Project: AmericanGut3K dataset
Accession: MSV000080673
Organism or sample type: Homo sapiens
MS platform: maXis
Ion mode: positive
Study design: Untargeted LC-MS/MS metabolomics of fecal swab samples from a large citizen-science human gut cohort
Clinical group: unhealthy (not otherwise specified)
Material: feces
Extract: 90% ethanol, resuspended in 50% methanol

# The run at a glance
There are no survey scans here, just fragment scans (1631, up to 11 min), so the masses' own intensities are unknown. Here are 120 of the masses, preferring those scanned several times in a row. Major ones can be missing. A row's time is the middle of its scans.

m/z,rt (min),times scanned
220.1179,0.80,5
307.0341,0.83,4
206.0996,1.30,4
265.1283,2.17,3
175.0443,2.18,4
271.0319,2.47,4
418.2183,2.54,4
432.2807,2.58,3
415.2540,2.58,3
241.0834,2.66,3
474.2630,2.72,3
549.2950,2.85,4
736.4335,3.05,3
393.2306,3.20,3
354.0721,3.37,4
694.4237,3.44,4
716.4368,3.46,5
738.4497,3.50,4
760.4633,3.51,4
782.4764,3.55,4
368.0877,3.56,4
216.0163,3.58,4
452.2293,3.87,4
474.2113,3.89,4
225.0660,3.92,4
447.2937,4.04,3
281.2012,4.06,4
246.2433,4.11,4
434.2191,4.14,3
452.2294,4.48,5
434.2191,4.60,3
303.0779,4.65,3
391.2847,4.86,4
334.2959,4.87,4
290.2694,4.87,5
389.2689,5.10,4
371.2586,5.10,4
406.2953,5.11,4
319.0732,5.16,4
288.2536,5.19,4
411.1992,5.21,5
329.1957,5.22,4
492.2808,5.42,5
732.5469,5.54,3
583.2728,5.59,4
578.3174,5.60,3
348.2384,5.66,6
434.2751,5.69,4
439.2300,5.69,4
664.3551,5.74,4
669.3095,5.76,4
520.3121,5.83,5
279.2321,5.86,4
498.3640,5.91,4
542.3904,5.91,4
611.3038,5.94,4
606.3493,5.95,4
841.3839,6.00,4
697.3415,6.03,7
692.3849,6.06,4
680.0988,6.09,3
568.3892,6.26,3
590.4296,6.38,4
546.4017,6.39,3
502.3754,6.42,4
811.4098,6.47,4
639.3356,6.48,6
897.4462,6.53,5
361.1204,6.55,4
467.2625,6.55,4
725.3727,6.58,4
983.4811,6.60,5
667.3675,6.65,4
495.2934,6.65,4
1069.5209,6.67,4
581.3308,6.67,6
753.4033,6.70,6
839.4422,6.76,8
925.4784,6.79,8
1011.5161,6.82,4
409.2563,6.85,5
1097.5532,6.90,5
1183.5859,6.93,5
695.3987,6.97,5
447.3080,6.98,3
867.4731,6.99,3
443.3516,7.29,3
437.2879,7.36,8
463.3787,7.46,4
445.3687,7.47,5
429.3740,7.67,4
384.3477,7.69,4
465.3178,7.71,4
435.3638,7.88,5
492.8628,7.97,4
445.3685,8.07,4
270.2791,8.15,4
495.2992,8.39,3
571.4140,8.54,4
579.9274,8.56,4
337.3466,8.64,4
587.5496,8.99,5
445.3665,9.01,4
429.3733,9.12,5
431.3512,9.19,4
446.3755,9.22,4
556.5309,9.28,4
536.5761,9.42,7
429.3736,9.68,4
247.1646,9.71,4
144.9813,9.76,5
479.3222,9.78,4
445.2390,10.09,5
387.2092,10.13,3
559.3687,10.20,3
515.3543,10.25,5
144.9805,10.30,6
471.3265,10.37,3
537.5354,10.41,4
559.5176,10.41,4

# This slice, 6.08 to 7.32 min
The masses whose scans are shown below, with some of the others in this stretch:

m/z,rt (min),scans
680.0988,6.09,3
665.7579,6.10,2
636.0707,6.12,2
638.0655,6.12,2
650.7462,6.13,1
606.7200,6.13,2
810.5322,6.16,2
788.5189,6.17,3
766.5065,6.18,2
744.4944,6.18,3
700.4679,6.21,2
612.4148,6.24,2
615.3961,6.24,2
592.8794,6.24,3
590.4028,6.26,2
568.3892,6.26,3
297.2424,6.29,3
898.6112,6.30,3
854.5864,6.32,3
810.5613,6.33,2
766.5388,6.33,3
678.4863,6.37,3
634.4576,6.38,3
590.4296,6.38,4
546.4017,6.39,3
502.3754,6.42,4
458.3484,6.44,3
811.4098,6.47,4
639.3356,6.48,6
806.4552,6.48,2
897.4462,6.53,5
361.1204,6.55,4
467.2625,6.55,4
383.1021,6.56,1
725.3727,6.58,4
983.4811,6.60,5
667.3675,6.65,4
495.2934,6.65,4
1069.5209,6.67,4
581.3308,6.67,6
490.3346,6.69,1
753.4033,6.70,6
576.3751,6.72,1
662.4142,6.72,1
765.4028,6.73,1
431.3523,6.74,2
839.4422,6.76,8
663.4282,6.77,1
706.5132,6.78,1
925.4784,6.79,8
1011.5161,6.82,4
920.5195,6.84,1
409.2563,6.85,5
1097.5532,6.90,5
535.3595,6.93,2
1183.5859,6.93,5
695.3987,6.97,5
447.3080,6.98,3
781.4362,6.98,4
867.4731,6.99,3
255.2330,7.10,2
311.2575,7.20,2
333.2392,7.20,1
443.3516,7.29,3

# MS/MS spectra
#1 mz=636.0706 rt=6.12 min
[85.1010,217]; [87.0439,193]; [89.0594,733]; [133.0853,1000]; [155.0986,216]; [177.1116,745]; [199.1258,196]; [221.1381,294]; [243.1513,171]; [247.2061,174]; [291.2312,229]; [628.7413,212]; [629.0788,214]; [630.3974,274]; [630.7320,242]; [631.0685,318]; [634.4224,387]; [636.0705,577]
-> Small ions: 89.0594 C4H9O2+, 87.0439 C4H7O2+, 85.1010 C6H13+. Commonly read as 89.0594 (polyethylene glycol unit), though other structures fit.

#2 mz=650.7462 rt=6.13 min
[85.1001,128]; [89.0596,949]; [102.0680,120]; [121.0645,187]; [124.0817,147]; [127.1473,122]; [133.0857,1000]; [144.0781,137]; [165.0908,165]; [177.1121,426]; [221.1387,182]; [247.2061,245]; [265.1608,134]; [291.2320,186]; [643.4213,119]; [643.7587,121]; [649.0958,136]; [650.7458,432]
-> Small ions: 127.1473 C9H19+, 89.0596 C4H9O2+, 85.1001 C6H13+. Commonly read as 89.0596 (polyethylene glycol unit), though other structures fit.

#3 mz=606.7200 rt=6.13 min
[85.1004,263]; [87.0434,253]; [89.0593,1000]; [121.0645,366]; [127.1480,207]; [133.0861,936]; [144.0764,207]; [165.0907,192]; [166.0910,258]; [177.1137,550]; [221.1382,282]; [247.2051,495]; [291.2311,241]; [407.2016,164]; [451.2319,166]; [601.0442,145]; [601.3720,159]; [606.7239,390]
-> Small ions: 133.0861 C6H13O3+, 127.1480 C9H19+, 89.0593 C4H9O2+, 87.0434 C4H7O2+, 85.1004 C6H13+. Commonly read as 133.0861 (polyethylene glycol unit), 89.0593 (polyethylene glycol unit), though other structures fit.

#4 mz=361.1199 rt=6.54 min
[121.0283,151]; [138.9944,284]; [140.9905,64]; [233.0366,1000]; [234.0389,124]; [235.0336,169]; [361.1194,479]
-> Likely Fenofibrate, CC(C)OC(=O)C(C)(C)Oc1ccc(C(=O)c2ccc(Cl)cc2)cc1 (C20H21ClO4, [M+H]+). Confidence 0.86.
Peak formulas, by exact mass:
361.1194: C20H22ClO4+ (precursor)
233.0366: C13H10ClO2+ (*Oc1ccc(C(=O)c2ccc(Cl)cc2)cc1)
138.9944: C7H4ClO+ (*C(=O)c1ccc(Cl)cc1)
121.0283: C7H5O2+
Possible structures for C20H21ClO4 [M+H]+ (probability):
Fenofibrate, CC(C)OC(=O)C(C)(C)Oc1ccc(C(=O)c2ccc(Cl)cc2)cc1 0.86
propyl 2-[4-(4-chlorobenzoyl)phenoxy]-2-methylpropanoate, CCCOC(=O)C(C)(C)Oc1ccc(C(=O)c2ccc(Cl)cc2)cc1 0.06
none of these 0.08

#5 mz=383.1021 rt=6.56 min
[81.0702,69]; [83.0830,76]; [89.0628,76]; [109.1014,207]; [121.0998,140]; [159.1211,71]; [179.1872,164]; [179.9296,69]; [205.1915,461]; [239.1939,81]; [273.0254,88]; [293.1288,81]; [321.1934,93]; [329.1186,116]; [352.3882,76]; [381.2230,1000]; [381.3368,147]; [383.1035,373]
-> Comes out with scan 4, and together they fit one molecule, C20H21ClO4, as [M+H]+ there and [M+Na]+ here. That would make the ion C20H21ClNaO4+.

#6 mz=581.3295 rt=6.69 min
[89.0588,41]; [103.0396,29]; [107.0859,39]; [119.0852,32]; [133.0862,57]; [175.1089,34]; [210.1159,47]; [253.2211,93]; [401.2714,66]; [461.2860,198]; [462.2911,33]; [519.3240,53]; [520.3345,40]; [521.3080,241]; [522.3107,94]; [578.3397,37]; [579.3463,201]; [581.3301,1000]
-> Tentative composition C29H50NaO10+.

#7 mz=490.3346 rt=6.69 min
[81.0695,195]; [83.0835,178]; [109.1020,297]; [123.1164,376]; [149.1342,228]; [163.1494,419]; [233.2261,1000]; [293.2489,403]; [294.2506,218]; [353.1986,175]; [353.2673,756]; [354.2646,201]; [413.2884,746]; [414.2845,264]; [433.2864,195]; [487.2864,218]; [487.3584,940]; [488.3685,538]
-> Small ions: 123.1164 C9H15+, 81.0695 C6H9+.

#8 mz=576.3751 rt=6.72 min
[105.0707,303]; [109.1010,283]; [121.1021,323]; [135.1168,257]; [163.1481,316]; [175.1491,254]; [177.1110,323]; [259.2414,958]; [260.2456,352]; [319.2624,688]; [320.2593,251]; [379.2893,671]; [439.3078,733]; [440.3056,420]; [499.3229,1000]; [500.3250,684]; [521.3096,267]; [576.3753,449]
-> Tentative composition C29H54NO10+. This spectrum alone may not be enough to confirm it. Confidence 0.62.
Peak formulas, by exact mass:
576.3753: C29H54NO10+ (precursor)
499.3229: C27H47O8+
439.3078: C28H41NO3+•
320.2593: C20H34NO2+
319.2624: C21H35O2+
259.2414: C19H31+
177.1110: C8H17O4+
163.1481: C12H19+
135.1168: C10H15+
109.1010: C8H13+

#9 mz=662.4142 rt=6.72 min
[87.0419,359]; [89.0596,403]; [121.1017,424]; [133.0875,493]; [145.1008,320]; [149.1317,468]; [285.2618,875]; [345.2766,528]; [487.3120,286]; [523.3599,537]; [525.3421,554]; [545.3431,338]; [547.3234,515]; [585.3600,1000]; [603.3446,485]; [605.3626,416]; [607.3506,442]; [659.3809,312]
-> Tentative composition C34H61O12+. The selected precursor is its M+1 isotope peak.

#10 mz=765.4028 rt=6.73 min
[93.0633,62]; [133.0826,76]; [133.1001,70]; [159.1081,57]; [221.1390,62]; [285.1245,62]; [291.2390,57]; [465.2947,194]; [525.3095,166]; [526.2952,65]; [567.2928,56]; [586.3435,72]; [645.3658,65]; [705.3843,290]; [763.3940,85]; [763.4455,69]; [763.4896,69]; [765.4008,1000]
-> Small ions: 133.1001 C10H13+.

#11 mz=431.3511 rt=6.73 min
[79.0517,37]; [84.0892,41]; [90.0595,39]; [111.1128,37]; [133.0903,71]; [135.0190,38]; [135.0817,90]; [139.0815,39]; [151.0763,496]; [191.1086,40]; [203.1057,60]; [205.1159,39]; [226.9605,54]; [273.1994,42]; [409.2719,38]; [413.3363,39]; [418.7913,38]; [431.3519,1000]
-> Tentative composition C28H47O3+. This scan alone may not settle the call.

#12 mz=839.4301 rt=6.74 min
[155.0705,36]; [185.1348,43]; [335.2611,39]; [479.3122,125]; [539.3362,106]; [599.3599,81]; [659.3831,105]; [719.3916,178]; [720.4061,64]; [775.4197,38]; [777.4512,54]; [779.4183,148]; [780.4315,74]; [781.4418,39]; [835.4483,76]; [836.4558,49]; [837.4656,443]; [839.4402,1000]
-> Small ions: 155.0705 C8H11O3+.

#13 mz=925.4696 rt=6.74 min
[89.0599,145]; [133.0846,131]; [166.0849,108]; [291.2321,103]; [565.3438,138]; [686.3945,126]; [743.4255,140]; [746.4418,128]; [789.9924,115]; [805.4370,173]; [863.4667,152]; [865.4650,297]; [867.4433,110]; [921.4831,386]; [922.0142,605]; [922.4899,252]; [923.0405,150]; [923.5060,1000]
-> Tentative composition C45H74NaO18+. This scan alone may not settle the call.

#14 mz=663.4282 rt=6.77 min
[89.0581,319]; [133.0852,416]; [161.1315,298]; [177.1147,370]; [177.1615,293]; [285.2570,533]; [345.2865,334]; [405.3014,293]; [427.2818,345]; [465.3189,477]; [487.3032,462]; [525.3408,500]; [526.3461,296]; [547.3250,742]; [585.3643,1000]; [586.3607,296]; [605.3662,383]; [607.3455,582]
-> Small ions: 161.1315 C12H17+.

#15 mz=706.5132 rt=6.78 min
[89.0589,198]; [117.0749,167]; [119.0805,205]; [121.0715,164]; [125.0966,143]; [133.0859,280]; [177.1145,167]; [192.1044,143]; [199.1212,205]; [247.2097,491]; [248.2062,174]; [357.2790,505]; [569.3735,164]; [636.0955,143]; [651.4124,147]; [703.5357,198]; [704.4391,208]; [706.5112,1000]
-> Small ions: 125.0966 C8H13O+, 119.0805 C4H11N2O2+, 89.0589 C4H9O2+. Commonly read as 89.0589 (polyethylene glycol unit), though other structures fit.

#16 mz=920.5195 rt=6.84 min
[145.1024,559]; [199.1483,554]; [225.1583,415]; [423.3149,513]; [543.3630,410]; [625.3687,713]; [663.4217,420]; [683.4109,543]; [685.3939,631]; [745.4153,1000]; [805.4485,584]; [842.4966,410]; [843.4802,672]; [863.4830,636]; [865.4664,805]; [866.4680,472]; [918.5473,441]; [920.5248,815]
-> Tentative composition C45H78NO18+. This ion alone may not settle the call. Confidence 0.74.
Peak formulas, by exact mass:
920.5248: C45H78NO18+ (precursor)
866.4680: C41H72NO18+
865.4664: C41H71NO18+•
863.4830: C42H73NO17+•
843.4802: C39H73NO18+•
842.4966: C44H74O15+•
805.4485: C39H67NO16+•
745.4153: C34H65O17+
663.4217: C33H61NO12+•
423.3149: C28H41NO2+•
199.1483: C15H19+

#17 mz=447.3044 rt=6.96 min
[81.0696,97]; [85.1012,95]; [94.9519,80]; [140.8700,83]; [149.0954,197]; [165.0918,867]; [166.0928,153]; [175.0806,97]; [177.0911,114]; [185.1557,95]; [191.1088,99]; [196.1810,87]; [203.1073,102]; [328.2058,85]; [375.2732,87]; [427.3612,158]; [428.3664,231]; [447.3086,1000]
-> Small ions: 85.1012 C6H13+, 81.0696 C6H9+.

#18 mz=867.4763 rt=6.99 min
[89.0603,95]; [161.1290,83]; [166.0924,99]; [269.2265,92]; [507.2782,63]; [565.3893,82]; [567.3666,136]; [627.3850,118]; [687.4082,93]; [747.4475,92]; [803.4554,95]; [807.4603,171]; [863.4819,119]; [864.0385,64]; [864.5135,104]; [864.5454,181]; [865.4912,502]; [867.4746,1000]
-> Precursor loses CH2O2 + H2O to 803.4554, C6H12O6 to 687.4082. Small ions: 89.0603 C4H9O2+. Commonly read as 89.0603 (polyethylene glycol unit), though other structures fit.

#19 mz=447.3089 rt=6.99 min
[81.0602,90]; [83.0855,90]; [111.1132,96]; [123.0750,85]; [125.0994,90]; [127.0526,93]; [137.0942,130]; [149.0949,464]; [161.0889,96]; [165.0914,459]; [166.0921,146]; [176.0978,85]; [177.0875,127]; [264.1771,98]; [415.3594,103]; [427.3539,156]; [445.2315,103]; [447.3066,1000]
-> Small ions: 83.0855 C6H11+.

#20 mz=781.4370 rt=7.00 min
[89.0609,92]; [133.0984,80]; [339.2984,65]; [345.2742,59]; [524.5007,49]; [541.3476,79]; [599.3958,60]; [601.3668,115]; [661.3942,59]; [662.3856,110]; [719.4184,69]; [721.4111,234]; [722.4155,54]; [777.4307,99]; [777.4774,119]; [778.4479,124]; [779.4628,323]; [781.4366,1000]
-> Tentative composition C39H66NaO14+. This scan alone may not settle the call.

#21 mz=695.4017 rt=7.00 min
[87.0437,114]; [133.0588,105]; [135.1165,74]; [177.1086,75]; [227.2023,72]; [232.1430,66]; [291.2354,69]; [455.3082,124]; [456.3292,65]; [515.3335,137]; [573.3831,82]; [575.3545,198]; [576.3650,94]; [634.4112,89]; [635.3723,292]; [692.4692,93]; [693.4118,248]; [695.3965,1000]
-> Tentative composition C35H60NaO12+. This scan alone may not settle the call.

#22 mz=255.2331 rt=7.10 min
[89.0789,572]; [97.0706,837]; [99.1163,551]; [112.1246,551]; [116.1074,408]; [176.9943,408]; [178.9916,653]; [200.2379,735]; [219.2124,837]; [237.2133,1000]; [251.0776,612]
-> The ion is C16H31O2+. This scan alone may not settle the call. Some main peaks are unassigned, so the spectrum may be mixed.

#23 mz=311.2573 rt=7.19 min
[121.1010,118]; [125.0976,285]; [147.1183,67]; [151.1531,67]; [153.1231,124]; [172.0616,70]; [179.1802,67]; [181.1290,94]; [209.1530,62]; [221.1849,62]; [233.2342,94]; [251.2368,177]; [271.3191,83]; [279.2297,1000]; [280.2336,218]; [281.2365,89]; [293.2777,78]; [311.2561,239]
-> C19H35O3+; most likely C19H34O3 as [M+H]+. No structure assigned. Confidence 0.83.
Peak formulas, by exact mass:
311.2561: C19H35O3+ (precursor)
279.2297: C18H31O2+
251.2368: C17H31O+
209.1530: C13H21O2+
179.1802: C13H23+
121.1010: C9H13+
Possible structures for C19H34O3 [M+H]+ (probability):
3-oxo-2-pentylcyclopentane-1-octanoic acid methyl ester, CCCCCC1C(=O)CCC1CCCCCCCC(=O)OC 0.14
none of these 0.86

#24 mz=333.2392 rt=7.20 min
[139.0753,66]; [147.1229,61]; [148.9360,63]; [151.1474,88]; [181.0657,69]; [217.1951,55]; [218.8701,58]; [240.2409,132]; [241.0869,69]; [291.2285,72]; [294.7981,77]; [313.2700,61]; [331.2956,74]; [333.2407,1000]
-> Elutes with scan 23, and the two masses fit one molecule, C19H34O3, as [M+H]+ there and [M+Na]+ here. That would make the ion C19H34NaO3+.

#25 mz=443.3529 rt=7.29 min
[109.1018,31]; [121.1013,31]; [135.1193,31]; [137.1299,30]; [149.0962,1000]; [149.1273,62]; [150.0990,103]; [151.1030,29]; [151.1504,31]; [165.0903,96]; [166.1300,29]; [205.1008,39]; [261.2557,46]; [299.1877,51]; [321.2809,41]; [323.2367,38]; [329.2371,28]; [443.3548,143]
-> Tentative composition C29H47O3+. Confidence 0.87.
Peak formulas, by exact mass:
443.3548: C29H47O3+ (precursor)
261.2557: C19H33+
165.0903: C10H13O2+
149.0962: C10H13O+

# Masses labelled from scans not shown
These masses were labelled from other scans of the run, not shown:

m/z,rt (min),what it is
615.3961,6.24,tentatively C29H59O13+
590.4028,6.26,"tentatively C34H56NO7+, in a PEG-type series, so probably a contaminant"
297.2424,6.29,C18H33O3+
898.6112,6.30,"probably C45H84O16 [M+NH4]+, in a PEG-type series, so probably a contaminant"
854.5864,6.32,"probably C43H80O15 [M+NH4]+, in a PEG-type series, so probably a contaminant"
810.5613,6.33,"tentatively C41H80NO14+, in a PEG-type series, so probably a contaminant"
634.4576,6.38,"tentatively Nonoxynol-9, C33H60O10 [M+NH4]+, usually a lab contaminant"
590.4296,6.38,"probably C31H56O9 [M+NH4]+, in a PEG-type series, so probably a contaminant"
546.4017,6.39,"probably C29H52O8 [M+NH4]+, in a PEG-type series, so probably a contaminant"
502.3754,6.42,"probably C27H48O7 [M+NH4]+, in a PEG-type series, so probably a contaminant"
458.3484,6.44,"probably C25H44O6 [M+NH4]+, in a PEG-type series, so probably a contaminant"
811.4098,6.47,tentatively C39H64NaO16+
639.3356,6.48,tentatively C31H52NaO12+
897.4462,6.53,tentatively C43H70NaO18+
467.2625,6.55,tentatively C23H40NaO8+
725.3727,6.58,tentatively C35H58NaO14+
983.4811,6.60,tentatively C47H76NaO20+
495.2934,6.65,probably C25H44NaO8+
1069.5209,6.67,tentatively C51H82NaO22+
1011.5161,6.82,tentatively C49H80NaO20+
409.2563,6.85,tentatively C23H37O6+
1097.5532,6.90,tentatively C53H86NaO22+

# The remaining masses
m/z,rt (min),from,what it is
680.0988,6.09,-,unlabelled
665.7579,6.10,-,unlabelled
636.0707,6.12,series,"probably a PEG-type polymer or detergent, in a series 44.026 Da apart in neutral mass"
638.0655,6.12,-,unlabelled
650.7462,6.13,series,"probably a PEG-type polymer or detergent, in a series 44.026 Da apart in neutral mass"
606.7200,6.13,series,"probably a PEG-type polymer or detergent, in a series 44.026 Da apart in neutral mass"
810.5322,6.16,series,"probably a PEG-type polymer or detergent, in a series 44.026 Da apart in neutral mass"
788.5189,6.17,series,"probably a PEG-type polymer or detergent, in a series 44.026 Da apart in neutral mass"
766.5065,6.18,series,"probably a PEG-type polymer or detergent, in a series 44.026 Da apart in neutral mass"
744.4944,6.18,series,"probably a PEG-type polymer or detergent, in a series 44.026 Da apart in neutral mass"
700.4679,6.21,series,"probably a PEG-type polymer or detergent, in a series 44.026 Da apart in neutral mass"
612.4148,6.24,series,"probably a PEG-type polymer or detergent, in a series 44.026 Da apart in neutral mass"
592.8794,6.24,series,"probably a PEG-type polymer or detergent, in a series 44.026 Da apart in neutral mass"
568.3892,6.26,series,"probably a PEG-type polymer or detergent, in a series 44.026 Da apart in neutral mass"
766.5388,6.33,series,"probably a PEG-type polymer or detergent, in a series 44.026 Da apart in neutral mass"
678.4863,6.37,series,"probably a PEG-type polymer or detergent, in a series 44.026 Da apart in neutral mass"
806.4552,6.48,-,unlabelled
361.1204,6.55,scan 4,"likely Fenofibrate, C20H21ClO4 [M+H]+"
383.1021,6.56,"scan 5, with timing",probably [M+Na]+ of the molecule that gives 361.1204 (likely Fenofibrate)
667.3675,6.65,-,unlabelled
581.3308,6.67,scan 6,tentatively C29H50NaO10+
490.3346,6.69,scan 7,unlabelled
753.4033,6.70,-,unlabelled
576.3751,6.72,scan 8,tentatively C29H54NO10+
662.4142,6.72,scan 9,perhaps an isotope peak of C34H61O12+
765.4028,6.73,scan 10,unlabelled
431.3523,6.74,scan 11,tentatively C28H47O3+
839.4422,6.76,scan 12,unlabelled
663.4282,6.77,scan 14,unlabelled
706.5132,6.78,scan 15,unlabelled
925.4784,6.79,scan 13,tentatively C45H74NaO18+
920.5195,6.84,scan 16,tentatively C45H78NO18+
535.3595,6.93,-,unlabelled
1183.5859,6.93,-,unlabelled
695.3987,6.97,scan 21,tentatively C35H60NaO12+
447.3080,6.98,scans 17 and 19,unlabelled
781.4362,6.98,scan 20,tentatively C39H66NaO14+
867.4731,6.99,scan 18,unlabelled
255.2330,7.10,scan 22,probably C16H31O2+ (the spectrum may be mixed)
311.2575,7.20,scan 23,probably C19H34O3 [M+H]+
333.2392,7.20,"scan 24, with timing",probably [M+Na]+ of the molecule that gives 311.2575 (C19H34O3)
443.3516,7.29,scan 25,tentatively C29H47O3+

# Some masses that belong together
- At 6.55 min, 2 masses probably come from one molecule, likely Fenofibrate (C20H21ClO4): 361.1204 [M+H]+ and 383.1021 [M+Na]+.
- At 7.20 min, 2 masses probably come from one molecule, C19H34O3: 311.2575 [M+H]+ and 333.2392 [M+Na]+.